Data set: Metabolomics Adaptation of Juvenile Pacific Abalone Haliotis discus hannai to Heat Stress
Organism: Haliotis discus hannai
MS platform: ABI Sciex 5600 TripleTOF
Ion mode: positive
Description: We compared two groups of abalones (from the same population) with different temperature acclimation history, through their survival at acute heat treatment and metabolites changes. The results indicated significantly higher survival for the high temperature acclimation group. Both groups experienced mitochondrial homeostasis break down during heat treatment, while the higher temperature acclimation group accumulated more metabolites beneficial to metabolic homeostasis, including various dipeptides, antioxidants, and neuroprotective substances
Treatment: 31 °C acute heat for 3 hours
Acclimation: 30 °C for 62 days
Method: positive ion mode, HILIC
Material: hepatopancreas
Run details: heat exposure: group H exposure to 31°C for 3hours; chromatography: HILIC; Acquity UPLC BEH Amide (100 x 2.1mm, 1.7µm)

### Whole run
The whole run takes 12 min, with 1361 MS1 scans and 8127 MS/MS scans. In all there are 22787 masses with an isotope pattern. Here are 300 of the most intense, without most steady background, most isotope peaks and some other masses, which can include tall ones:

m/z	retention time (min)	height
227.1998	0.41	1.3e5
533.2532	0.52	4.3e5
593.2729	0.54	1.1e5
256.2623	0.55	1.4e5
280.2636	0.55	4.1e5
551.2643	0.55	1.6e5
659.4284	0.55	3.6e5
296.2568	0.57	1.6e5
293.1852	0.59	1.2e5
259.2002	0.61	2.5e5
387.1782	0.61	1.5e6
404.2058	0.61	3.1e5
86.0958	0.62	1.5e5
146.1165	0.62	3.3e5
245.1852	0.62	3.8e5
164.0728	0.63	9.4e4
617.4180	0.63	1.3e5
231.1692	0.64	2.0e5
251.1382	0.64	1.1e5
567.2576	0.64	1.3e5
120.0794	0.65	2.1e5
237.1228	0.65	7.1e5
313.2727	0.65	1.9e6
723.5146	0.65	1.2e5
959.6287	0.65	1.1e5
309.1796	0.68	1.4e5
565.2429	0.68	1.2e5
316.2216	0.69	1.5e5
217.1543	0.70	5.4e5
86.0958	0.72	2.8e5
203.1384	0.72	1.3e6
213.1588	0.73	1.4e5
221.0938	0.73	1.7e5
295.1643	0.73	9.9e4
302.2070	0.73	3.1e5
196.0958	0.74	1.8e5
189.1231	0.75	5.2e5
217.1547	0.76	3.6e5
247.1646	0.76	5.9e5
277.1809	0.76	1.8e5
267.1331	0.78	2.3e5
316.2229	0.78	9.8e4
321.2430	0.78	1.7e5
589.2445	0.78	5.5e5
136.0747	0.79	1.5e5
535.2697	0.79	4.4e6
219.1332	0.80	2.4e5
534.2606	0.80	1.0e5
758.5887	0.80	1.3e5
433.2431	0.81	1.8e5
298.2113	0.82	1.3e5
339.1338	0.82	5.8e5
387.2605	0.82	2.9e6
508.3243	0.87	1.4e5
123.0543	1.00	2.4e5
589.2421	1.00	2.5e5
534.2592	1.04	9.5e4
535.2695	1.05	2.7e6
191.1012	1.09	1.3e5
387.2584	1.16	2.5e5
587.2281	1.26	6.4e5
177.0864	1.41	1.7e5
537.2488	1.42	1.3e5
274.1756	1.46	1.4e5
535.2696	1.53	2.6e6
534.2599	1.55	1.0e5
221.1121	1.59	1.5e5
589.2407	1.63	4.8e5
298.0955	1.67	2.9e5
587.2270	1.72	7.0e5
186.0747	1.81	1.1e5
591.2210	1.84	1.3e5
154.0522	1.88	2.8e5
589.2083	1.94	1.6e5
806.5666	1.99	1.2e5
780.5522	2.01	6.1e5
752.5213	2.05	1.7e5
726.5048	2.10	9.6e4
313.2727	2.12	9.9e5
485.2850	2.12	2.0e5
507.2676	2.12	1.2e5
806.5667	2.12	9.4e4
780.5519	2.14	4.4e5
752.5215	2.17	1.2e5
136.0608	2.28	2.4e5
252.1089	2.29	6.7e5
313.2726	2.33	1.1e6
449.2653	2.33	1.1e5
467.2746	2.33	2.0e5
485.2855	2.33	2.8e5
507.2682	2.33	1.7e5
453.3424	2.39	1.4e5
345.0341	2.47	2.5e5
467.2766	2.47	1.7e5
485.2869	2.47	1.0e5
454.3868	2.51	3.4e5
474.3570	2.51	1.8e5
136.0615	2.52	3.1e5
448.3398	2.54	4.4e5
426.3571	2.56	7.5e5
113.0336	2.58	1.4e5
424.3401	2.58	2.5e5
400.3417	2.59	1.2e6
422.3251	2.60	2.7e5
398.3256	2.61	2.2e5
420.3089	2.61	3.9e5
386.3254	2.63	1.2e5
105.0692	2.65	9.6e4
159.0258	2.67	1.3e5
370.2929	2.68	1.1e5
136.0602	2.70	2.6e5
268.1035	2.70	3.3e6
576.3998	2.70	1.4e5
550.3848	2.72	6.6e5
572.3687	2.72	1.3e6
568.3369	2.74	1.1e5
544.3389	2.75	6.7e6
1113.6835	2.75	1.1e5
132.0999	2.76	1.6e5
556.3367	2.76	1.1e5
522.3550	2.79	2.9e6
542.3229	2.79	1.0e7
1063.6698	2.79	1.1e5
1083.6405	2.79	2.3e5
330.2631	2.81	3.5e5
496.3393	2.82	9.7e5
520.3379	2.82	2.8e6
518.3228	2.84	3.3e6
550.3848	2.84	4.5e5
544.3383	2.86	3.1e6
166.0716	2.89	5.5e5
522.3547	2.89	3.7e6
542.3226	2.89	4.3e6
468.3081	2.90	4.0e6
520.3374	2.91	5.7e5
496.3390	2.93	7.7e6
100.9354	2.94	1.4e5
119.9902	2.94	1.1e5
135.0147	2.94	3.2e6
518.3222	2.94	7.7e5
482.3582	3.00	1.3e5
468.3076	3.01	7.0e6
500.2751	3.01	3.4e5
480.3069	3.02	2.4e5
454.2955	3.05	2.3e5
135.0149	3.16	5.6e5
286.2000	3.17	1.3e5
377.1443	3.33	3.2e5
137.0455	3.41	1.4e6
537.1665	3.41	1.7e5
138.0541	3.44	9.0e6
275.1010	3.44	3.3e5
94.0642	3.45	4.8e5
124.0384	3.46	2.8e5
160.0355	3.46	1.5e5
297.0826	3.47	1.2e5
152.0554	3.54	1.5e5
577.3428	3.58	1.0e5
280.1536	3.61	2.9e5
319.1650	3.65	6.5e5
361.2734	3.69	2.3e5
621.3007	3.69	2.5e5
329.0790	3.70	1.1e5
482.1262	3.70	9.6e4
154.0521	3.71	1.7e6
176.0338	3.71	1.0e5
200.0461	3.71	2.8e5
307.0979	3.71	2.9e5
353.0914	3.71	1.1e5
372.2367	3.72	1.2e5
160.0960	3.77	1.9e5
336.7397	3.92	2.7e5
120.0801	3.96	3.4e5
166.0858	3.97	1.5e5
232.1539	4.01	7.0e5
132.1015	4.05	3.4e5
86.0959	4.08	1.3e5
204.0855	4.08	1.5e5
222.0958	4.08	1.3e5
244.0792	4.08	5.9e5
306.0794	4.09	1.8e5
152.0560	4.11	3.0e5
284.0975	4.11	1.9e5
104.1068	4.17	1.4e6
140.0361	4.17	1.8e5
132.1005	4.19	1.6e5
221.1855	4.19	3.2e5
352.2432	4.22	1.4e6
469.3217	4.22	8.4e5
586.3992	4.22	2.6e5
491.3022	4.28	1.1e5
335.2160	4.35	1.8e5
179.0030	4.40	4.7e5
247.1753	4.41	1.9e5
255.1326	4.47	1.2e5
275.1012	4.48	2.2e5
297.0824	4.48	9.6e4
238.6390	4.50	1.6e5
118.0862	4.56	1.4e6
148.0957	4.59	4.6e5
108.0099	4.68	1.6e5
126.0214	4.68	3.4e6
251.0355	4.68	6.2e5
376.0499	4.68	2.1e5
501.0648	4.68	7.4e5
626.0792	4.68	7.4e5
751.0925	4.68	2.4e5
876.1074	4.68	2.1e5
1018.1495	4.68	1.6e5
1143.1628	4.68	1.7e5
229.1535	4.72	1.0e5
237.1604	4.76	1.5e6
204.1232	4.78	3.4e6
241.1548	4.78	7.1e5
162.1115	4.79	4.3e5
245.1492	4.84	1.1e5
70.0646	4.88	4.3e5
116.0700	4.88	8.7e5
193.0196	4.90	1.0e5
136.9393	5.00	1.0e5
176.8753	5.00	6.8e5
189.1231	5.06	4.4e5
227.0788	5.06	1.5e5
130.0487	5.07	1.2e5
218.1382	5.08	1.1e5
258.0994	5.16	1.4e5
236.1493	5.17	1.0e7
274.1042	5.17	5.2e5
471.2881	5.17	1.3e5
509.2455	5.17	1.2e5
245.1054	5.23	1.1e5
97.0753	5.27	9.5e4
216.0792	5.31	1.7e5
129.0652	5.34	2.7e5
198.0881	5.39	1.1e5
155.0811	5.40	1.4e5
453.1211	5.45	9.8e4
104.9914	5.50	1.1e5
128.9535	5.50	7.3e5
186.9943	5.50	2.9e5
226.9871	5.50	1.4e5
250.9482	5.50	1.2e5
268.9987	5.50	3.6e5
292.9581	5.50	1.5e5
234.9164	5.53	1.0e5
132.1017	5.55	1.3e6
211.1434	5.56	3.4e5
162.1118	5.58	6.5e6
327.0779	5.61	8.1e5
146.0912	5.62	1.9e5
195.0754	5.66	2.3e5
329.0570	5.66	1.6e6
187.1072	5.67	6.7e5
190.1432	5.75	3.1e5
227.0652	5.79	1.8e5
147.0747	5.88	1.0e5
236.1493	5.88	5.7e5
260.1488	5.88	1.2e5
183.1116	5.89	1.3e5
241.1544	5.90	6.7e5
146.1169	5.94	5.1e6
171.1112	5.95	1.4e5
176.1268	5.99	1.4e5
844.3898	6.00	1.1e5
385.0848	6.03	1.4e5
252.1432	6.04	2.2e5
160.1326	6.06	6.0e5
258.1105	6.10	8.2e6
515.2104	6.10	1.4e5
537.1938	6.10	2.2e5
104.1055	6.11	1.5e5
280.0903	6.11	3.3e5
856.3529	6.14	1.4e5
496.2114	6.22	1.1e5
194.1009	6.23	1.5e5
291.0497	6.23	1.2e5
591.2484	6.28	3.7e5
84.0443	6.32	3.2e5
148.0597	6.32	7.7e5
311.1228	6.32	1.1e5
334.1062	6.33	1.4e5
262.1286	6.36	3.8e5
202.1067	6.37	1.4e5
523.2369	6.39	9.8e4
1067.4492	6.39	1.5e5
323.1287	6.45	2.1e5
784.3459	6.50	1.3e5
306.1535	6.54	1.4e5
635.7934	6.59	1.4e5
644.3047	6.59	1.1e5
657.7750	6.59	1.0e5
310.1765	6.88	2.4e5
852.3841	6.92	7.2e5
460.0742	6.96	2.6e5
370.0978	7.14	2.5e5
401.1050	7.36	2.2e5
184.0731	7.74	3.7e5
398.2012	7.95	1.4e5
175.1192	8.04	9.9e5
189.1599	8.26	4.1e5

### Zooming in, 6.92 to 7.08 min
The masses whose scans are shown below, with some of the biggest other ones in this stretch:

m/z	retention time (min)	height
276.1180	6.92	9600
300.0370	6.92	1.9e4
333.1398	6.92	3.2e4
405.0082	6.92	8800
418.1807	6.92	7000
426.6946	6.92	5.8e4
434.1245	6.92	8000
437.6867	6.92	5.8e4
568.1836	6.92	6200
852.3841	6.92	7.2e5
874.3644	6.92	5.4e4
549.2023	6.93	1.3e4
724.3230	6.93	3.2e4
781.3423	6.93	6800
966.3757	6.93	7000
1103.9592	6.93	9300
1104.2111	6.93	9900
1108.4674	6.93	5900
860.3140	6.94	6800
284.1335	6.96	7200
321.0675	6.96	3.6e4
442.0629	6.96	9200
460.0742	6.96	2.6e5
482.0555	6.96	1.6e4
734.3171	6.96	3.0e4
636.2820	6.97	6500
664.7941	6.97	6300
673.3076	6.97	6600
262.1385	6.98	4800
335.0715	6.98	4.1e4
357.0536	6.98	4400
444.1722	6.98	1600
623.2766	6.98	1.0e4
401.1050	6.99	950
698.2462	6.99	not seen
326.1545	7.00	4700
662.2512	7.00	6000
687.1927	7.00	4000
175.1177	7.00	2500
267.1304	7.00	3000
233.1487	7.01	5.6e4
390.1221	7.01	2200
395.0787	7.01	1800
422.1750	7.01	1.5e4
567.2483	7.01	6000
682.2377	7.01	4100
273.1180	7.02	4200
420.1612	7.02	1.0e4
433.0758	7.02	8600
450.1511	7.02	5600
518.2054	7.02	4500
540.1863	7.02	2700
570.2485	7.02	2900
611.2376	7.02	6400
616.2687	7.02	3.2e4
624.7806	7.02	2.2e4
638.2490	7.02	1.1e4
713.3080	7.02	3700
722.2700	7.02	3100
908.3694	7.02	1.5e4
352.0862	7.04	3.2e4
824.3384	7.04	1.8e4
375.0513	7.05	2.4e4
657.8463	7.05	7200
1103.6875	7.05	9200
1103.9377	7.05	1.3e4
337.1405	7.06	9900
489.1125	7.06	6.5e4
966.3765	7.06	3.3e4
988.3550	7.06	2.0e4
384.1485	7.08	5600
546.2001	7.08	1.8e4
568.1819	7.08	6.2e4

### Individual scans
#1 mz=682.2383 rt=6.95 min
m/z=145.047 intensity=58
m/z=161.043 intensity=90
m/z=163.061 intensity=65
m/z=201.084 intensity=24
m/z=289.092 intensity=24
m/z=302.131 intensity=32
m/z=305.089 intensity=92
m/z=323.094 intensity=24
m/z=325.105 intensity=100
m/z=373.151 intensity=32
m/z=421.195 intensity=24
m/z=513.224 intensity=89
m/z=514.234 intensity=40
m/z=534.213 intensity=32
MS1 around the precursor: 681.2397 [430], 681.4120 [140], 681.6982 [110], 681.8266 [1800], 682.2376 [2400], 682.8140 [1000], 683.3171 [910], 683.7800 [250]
Tentative composition C24H44NO21+.
Annotated peaks:
513.224 = C21H37O14+
421.195 = C15H33O13+
373.151 = C17H25O9+
323.094 = C19H15O5+
305.089 = C12H17O9+
289.092 = C12H17O8+
163.061 = C6H11O5+

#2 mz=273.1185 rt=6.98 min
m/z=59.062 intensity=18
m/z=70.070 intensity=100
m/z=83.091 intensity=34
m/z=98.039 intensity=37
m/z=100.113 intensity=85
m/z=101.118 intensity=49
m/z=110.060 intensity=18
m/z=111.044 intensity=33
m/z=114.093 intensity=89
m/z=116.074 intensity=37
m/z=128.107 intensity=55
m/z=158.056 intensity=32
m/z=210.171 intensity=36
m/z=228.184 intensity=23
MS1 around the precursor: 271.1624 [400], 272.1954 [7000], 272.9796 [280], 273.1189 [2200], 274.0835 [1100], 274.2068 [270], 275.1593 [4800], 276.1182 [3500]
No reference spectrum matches. Formula: undetermined. Low-mass fragments fit 59.062 C2H7N2+.

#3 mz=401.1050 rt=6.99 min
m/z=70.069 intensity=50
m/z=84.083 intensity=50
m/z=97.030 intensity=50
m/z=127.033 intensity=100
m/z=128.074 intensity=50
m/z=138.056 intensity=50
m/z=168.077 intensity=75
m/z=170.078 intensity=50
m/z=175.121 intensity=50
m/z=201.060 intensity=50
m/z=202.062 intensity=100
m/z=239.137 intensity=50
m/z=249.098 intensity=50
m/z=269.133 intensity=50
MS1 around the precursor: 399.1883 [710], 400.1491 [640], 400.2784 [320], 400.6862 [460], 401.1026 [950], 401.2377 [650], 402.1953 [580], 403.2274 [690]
Tentative composition C14H21N6O4S2+. This spectrum alone may not be enough to confirm it. The spectrum may be mixed.
Possible structures for C14H20N6O4S2 [M+H]+ (probability):
ovothiol A disulfide, Cn1cnc(SSc2ncn(C)c2CC(N)C(=O)O)c1CC(N)C(=O)O 24%
Cn1cnc(CC(N)C(=O)O)c1SSc1c(CC(N)C(=O)O)ncn1C 8%
none of these 68%
Annotated peaks:
175.121 = C6H15N4O2+
138.056 = C7H8NO2+
127.033 = C5H7N2S+
97.030 = C5H5O2+

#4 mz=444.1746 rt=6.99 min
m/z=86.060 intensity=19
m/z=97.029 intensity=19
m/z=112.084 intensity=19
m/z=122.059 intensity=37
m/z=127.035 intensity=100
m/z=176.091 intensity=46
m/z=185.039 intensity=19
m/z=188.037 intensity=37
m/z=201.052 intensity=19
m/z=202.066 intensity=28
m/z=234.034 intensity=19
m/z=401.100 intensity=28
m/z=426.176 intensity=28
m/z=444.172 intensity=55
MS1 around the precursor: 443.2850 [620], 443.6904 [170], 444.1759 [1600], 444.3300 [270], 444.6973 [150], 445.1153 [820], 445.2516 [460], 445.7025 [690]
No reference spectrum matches. Tentative formulas, best first: C22H26N3O7+, score 0.13. Low-mass fragments fit 86.060 C4H8NO+.

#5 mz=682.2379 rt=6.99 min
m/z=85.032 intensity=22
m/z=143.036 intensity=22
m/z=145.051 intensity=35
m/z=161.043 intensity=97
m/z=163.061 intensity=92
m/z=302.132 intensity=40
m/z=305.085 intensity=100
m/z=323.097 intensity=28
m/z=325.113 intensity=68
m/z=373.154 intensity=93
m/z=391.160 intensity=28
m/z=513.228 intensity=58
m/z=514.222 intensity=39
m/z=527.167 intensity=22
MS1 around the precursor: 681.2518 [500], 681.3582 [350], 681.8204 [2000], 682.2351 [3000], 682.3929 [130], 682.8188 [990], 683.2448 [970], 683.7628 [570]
Tentative composition C24H44NO21+.
Annotated peaks:
514.222 = C20H36NO14+
391.160 = C17H27O10+
373.154 = C17H25O9+
305.085 = C19H13O4+
163.061 = C6H11O5+
145.051 = C6H9O4+
143.036 = C6H7O4+

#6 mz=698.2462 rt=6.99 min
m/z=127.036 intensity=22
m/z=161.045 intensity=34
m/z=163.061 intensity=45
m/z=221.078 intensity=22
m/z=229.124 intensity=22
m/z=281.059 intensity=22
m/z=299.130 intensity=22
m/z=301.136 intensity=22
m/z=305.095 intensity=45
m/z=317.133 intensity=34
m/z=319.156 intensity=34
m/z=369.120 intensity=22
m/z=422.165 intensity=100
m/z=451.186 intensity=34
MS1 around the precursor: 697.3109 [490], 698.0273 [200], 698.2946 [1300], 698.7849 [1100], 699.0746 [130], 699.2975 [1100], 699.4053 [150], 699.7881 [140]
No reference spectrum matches. Tentative formulas, best first: C26H45NNaO19+, score 0.12.

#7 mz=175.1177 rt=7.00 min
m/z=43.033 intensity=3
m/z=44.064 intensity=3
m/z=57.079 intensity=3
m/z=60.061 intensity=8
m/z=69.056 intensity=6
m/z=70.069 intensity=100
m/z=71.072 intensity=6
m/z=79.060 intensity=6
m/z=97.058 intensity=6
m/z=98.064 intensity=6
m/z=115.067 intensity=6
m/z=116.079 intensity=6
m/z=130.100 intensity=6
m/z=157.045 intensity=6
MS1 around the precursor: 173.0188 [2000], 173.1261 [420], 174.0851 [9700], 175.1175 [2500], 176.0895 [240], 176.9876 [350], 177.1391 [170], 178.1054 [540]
Tentative composition C6H15N4O2+. Some main peaks are unassigned, so the spectrum may be mixed.

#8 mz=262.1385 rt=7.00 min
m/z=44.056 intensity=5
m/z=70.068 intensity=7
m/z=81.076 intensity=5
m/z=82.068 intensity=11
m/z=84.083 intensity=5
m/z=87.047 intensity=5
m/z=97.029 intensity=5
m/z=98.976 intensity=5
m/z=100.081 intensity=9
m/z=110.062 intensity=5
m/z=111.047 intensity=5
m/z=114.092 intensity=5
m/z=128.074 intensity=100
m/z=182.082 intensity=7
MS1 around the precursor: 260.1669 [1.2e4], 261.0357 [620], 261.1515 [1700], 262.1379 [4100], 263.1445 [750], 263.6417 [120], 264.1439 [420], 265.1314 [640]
Tentative composition C10H20N3O5+. This spectrum alone may not be enough to confirm it. Some main peaks are unassigned, so the spectrum may be mixed.

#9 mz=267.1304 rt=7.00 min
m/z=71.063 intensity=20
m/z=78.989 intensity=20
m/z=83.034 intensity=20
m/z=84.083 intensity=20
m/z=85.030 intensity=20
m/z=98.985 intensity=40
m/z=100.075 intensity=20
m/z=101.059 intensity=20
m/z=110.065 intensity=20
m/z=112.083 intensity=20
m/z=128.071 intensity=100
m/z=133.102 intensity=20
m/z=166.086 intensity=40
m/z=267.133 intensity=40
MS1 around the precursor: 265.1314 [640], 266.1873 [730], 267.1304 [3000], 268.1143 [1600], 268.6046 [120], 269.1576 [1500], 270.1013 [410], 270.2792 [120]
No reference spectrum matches. Formula: undetermined. Low-mass fragments fit 84.083 C5H10N+. Commonly read as 84.083 (lysine or pipecolate immonium), though other structures fit.

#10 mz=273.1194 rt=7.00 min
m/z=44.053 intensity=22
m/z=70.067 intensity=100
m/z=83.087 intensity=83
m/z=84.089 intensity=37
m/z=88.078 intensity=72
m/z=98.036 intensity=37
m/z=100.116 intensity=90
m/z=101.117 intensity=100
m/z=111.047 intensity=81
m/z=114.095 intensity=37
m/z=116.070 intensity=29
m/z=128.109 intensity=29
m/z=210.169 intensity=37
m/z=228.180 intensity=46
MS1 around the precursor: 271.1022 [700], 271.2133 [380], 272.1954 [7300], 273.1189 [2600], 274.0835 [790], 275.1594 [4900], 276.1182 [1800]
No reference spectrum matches. Formula: undetermined. Low-mass fragments fit 88.078 C4H10NO+, 83.087 C6H11+, 70.067 C4H8N+. Commonly read as 70.067 (proline immonium), though other structures fit.

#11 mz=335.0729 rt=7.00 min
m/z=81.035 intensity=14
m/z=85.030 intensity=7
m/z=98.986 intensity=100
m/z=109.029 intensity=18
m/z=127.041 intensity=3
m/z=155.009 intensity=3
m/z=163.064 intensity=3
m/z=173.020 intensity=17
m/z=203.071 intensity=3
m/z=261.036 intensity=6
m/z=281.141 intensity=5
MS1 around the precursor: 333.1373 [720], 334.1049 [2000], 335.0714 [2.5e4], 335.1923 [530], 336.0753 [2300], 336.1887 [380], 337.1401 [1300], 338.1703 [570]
Ion C9H20O11P+, likely [M+H]+ of C9H19O11P; structure open. Likely class: Glycerophospholipids.
Possible structures for C9H19O11P [M+H]+ (probability):
Glycerylphosphoinositol, O=P(O)(OCC(O)CO)OC1C(O)C(O)C(O)C(O)C1O 39%
O=P(O)(OCC(O)CO)OC1OC(CO)C(O)C(O)C1O 4%
O=P(O)(OC(CO)CO)OC1C(O)C(O)C(O)C(O)C1O (in silico) 3%
none of these 54%
Annotated peaks:
109.029 = C6H5O2+
98.986 = H4O4P+
85.030 = C4H5O2+
81.035 = C5H5O+

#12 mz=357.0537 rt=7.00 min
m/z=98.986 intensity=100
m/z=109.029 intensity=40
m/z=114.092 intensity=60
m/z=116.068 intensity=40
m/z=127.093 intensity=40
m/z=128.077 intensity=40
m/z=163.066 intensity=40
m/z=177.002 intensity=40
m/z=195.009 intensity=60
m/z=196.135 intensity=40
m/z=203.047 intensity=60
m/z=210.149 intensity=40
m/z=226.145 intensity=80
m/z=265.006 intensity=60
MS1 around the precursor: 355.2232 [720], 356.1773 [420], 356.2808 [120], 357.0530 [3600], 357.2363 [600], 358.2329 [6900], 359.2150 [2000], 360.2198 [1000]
Appears at about the same time as scan 11, and together they fit one molecule, C9H19O11P, as [M+H]+ there and [M+Na]+ here. So this ion is probably C9H19NaO11P+.

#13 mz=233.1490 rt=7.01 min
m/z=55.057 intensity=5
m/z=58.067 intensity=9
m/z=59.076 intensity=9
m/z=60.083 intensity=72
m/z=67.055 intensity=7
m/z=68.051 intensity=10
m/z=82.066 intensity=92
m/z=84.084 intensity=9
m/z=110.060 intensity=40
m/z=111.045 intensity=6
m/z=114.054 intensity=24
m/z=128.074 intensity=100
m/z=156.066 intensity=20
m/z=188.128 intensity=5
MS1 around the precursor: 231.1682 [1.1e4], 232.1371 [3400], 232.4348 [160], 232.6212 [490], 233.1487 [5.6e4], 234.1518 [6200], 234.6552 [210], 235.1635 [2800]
Composition C10H21N2O4+; not identified further. Likely class: Carboxylic acids and derivatives.
Annotated peaks:
156.066 = C7H10NO3+
114.054 = C5H8NO2+
111.045 = C6H7O2+
110.060 = C6H8NO+
82.066 = C5H8N+
68.051 = C4H6N+
67.055 = C5H7+
58.067 = C3H8N+

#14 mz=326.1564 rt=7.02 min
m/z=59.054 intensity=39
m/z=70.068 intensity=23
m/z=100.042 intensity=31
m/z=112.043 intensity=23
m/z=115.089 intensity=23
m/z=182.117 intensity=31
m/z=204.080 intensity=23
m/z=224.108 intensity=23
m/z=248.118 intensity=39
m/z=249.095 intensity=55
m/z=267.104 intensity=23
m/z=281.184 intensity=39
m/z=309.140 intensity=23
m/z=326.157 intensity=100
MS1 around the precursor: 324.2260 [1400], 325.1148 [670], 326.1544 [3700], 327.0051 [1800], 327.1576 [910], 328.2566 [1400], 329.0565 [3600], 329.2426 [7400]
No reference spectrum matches. Formula: undetermined. Low-mass fragments fit 100.042 C4H6NO2+.

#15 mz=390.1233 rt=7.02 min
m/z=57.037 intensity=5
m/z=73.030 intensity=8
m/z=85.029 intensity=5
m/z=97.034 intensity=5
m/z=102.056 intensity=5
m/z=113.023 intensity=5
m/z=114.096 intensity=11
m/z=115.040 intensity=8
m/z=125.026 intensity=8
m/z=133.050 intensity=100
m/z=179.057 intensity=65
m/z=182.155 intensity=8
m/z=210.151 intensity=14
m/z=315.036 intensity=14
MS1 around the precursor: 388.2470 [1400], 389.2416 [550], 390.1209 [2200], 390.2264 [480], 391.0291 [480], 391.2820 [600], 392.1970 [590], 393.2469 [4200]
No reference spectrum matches. Formula: undetermined. Low-mass fragments fit 102.056 C4H8NO2+, 73.030 C3H5O2+.

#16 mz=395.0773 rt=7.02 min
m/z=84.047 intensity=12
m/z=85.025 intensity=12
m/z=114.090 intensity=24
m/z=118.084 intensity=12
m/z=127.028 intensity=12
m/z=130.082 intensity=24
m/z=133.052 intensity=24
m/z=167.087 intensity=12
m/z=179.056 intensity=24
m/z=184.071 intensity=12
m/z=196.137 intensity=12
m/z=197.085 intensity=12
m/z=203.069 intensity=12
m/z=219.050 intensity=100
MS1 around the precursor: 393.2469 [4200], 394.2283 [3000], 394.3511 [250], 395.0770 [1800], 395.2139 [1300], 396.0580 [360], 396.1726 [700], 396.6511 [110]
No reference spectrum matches. Formula: undetermined. Precursor loses C6H8O6 to 219.050.

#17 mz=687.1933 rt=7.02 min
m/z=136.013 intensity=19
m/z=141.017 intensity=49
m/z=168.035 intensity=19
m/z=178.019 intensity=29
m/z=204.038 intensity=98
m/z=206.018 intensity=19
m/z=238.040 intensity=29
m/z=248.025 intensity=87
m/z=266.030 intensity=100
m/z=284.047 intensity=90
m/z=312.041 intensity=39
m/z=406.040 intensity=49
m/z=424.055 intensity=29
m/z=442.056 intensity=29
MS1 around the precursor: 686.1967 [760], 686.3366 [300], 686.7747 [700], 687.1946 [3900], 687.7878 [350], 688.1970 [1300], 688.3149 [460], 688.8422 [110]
Tentative composition C24H40NaO21+. Another ion of the same compound would help confirm this.
Annotated peaks:
141.017 = C4H6NaO4+

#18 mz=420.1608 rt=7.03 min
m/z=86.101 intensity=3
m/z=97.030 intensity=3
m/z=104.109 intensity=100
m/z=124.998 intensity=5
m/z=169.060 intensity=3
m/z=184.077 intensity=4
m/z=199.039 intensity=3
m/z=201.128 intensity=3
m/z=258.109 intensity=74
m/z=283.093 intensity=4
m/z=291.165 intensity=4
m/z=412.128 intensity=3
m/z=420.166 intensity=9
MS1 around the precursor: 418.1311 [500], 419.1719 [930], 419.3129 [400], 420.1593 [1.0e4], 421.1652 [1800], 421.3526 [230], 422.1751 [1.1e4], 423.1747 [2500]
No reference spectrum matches. Formula: undetermined. Low-mass fragments fit 104.109 C5H14NO+. Commonly read as 104.109 (choline), though other structures fit.

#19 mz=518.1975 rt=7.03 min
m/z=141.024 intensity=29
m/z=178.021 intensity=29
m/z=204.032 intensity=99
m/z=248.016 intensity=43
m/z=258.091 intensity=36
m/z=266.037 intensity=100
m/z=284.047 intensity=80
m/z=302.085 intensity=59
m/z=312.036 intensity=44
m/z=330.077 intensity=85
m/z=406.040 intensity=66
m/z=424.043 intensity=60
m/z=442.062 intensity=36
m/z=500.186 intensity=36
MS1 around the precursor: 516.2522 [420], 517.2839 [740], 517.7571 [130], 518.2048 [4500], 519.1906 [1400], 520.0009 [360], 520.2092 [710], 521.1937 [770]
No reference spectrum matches. Formula: undetermined.

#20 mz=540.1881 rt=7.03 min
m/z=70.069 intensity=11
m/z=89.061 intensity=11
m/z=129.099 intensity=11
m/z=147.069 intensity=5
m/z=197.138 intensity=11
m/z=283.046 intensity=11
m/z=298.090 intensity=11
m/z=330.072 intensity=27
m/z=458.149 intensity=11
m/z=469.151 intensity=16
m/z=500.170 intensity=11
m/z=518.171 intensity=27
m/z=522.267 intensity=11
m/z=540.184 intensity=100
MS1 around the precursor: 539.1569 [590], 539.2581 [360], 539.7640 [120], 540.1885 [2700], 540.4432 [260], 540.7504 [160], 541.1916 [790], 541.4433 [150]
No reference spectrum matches. Formula: undetermined. Low-mass fragments fit 89.061 C4H9O2+. Commonly read as 89.061 (polyethylene glycol unit), though other structures fit.

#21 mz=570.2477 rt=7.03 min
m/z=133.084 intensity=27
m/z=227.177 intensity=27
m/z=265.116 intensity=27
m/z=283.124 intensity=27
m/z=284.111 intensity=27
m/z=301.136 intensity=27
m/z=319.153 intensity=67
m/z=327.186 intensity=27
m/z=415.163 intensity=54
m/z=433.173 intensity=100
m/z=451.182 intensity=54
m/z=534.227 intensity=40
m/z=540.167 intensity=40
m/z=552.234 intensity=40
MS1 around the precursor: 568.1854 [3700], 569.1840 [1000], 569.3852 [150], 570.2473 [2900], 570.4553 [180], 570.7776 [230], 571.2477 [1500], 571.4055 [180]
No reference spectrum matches. Formula: undetermined.

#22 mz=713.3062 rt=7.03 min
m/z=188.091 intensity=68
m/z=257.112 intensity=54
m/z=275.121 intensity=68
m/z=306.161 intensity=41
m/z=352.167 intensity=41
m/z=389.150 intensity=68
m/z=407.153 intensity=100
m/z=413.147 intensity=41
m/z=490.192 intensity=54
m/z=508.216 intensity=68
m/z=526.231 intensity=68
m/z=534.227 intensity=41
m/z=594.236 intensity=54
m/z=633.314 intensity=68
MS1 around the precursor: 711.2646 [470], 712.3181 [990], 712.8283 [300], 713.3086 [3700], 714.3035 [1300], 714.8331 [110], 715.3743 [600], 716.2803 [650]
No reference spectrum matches. Formula: undetermined.

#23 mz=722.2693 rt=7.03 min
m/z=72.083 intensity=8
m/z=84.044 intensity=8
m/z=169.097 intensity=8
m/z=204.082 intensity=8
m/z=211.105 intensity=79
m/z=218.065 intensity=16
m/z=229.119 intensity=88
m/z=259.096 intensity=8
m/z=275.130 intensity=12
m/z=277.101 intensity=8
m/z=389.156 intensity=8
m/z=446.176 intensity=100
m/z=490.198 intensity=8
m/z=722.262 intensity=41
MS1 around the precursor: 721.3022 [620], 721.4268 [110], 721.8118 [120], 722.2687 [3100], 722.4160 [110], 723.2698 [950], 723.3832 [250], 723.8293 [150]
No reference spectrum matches. Formula: undetermined. Low-mass fragments fit 72.083 C4H10N+.

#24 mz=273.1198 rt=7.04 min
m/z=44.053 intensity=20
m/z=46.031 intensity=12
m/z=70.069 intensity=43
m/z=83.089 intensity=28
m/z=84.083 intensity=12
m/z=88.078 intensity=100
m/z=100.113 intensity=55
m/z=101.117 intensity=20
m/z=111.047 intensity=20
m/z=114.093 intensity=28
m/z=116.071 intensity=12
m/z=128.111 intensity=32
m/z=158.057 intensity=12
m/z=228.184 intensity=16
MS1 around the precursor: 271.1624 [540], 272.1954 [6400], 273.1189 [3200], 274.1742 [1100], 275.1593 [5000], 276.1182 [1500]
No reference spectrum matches. Formula: undetermined. Low-mass fragments fit 116.071 C5H10NO2+, 114.093 C6H12NO+, 100.113 C6H14N+, 88.078 C4H10NO+, 84.083 C5H10N+.

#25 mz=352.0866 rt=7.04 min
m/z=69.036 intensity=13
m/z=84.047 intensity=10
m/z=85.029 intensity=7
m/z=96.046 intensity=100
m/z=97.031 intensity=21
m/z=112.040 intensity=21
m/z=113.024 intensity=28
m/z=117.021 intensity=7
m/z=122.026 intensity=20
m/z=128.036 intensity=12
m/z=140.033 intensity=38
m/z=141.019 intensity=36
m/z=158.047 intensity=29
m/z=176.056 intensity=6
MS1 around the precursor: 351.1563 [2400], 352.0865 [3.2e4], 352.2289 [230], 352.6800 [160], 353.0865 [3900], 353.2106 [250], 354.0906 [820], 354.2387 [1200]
Composition C12H18NO11+; not identified further. Another ion of the same compound would help confirm this.
Annotated peaks:
176.056 = C6H10NO5+
158.047 = C6H8NO4+
141.019 = C6H5O4+
128.036 = C5H6NO3+
122.026 = C6H4NO2+
113.024 = C5H5O3+
112.040 = C5H6NO2+
96.046 = C5H6NO+
85.029 = C4H5O2+

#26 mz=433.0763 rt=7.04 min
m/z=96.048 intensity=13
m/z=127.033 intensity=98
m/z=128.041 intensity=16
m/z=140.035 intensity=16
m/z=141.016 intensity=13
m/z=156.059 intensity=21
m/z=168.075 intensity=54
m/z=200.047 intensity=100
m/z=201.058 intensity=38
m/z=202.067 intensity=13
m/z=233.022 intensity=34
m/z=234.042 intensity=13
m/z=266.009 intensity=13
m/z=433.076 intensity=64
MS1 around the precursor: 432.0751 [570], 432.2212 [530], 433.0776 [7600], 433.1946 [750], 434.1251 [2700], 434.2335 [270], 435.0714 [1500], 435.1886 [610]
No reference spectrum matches. Tentative formulas, best first: C17H19N2NaO8P+, score 0.19.

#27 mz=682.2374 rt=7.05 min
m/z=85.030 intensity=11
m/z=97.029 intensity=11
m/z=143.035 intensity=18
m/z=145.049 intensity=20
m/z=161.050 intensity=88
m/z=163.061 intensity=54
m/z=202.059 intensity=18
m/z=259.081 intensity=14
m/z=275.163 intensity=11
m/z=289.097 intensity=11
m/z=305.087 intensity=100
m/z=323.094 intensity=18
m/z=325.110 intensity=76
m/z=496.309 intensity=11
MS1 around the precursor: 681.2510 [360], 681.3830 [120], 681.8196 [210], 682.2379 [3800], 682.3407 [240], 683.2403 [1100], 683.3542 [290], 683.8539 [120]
Tentative composition C24H44NO21+. This scan alone may not settle the call.
Annotated peaks:
325.110 = C19H17O5+
323.094 = C19H15O5+
305.087 = C12H17O9+
163.061 = C6H11O5+
145.049 = C6H9O4+
143.035 = C6H7O4+
97.029 = C5H5O2+
85.030 = C4H5O2+

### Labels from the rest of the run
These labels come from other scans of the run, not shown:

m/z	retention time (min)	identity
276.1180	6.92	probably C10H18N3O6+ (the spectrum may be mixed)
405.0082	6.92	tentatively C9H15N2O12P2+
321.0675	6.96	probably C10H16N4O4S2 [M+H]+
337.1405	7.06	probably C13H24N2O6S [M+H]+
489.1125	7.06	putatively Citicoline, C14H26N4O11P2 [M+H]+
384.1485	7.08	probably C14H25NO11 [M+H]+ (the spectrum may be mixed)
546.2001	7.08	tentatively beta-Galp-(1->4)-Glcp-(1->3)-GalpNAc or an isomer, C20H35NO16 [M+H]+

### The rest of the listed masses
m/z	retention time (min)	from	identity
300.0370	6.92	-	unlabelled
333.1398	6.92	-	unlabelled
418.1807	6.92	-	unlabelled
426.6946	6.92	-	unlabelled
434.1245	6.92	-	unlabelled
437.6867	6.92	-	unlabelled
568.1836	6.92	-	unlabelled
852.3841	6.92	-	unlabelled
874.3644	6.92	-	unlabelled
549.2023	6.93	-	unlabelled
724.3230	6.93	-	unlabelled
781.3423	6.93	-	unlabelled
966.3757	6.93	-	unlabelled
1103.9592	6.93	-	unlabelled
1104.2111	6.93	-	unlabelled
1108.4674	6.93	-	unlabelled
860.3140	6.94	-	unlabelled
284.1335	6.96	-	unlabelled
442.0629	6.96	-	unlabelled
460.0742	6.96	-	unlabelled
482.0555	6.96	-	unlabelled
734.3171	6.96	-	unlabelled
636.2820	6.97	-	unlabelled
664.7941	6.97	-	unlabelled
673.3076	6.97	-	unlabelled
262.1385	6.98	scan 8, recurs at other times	tentatively C10H20N3O5+ (the spectrum may be mixed) (perhaps background, or a peak's tail)
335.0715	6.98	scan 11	probably C9H19O11P [M+H]+
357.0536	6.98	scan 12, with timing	probably [M+Na]+ of the molecule that gives 335.0715 (C9H19O11P)
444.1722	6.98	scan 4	unlabelled
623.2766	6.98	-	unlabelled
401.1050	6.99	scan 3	tentatively C14H21N6O4S2+ (the spectrum may be mixed)
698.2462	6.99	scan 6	unlabelled
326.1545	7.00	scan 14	unlabelled
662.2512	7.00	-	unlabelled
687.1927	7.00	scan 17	tentatively C24H40NaO21+
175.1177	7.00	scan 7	tentatively C6H15N4O2+ (the spectrum may be mixed)
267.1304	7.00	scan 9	unlabelled
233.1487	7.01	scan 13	C10H21N2O4+
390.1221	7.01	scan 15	unlabelled
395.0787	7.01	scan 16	unlabelled
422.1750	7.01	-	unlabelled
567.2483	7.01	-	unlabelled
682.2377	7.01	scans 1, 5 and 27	tentatively C24H44NO21+
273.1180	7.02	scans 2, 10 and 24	unlabelled
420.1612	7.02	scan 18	unlabelled
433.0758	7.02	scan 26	unlabelled
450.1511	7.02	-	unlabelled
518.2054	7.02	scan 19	unlabelled
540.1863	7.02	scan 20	unlabelled
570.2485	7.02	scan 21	unlabelled
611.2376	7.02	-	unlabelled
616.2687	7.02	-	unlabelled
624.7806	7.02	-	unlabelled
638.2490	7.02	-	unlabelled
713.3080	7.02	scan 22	unlabelled
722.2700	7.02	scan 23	unlabelled
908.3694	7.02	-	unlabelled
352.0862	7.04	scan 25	probably C12H18NO11+
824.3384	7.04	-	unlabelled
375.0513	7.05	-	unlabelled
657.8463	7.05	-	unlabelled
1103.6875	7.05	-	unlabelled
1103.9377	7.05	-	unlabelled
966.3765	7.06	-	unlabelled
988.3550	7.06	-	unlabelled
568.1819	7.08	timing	probably [M+Na]+ of the molecule that gives 546.2001 (tentatively beta-Galp-(1->4)-Glcp-(1->3)-GalpNAc or an isomer)

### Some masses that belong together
- At 6.98 min, 2 masses probably come from one molecule, C9H19O11P: 335.0715 [M+H]+ and 357.0536 [M+Na]+.
- At 7.08 min, 2 masses probably come from one molecule, tentatively beta-Galp-(1->4)-Glcp-(1->3)-GalpNAc or an isomer (C20H35NO16): 546.2001 [M+H]+ and 568.1819 [M+Na]+.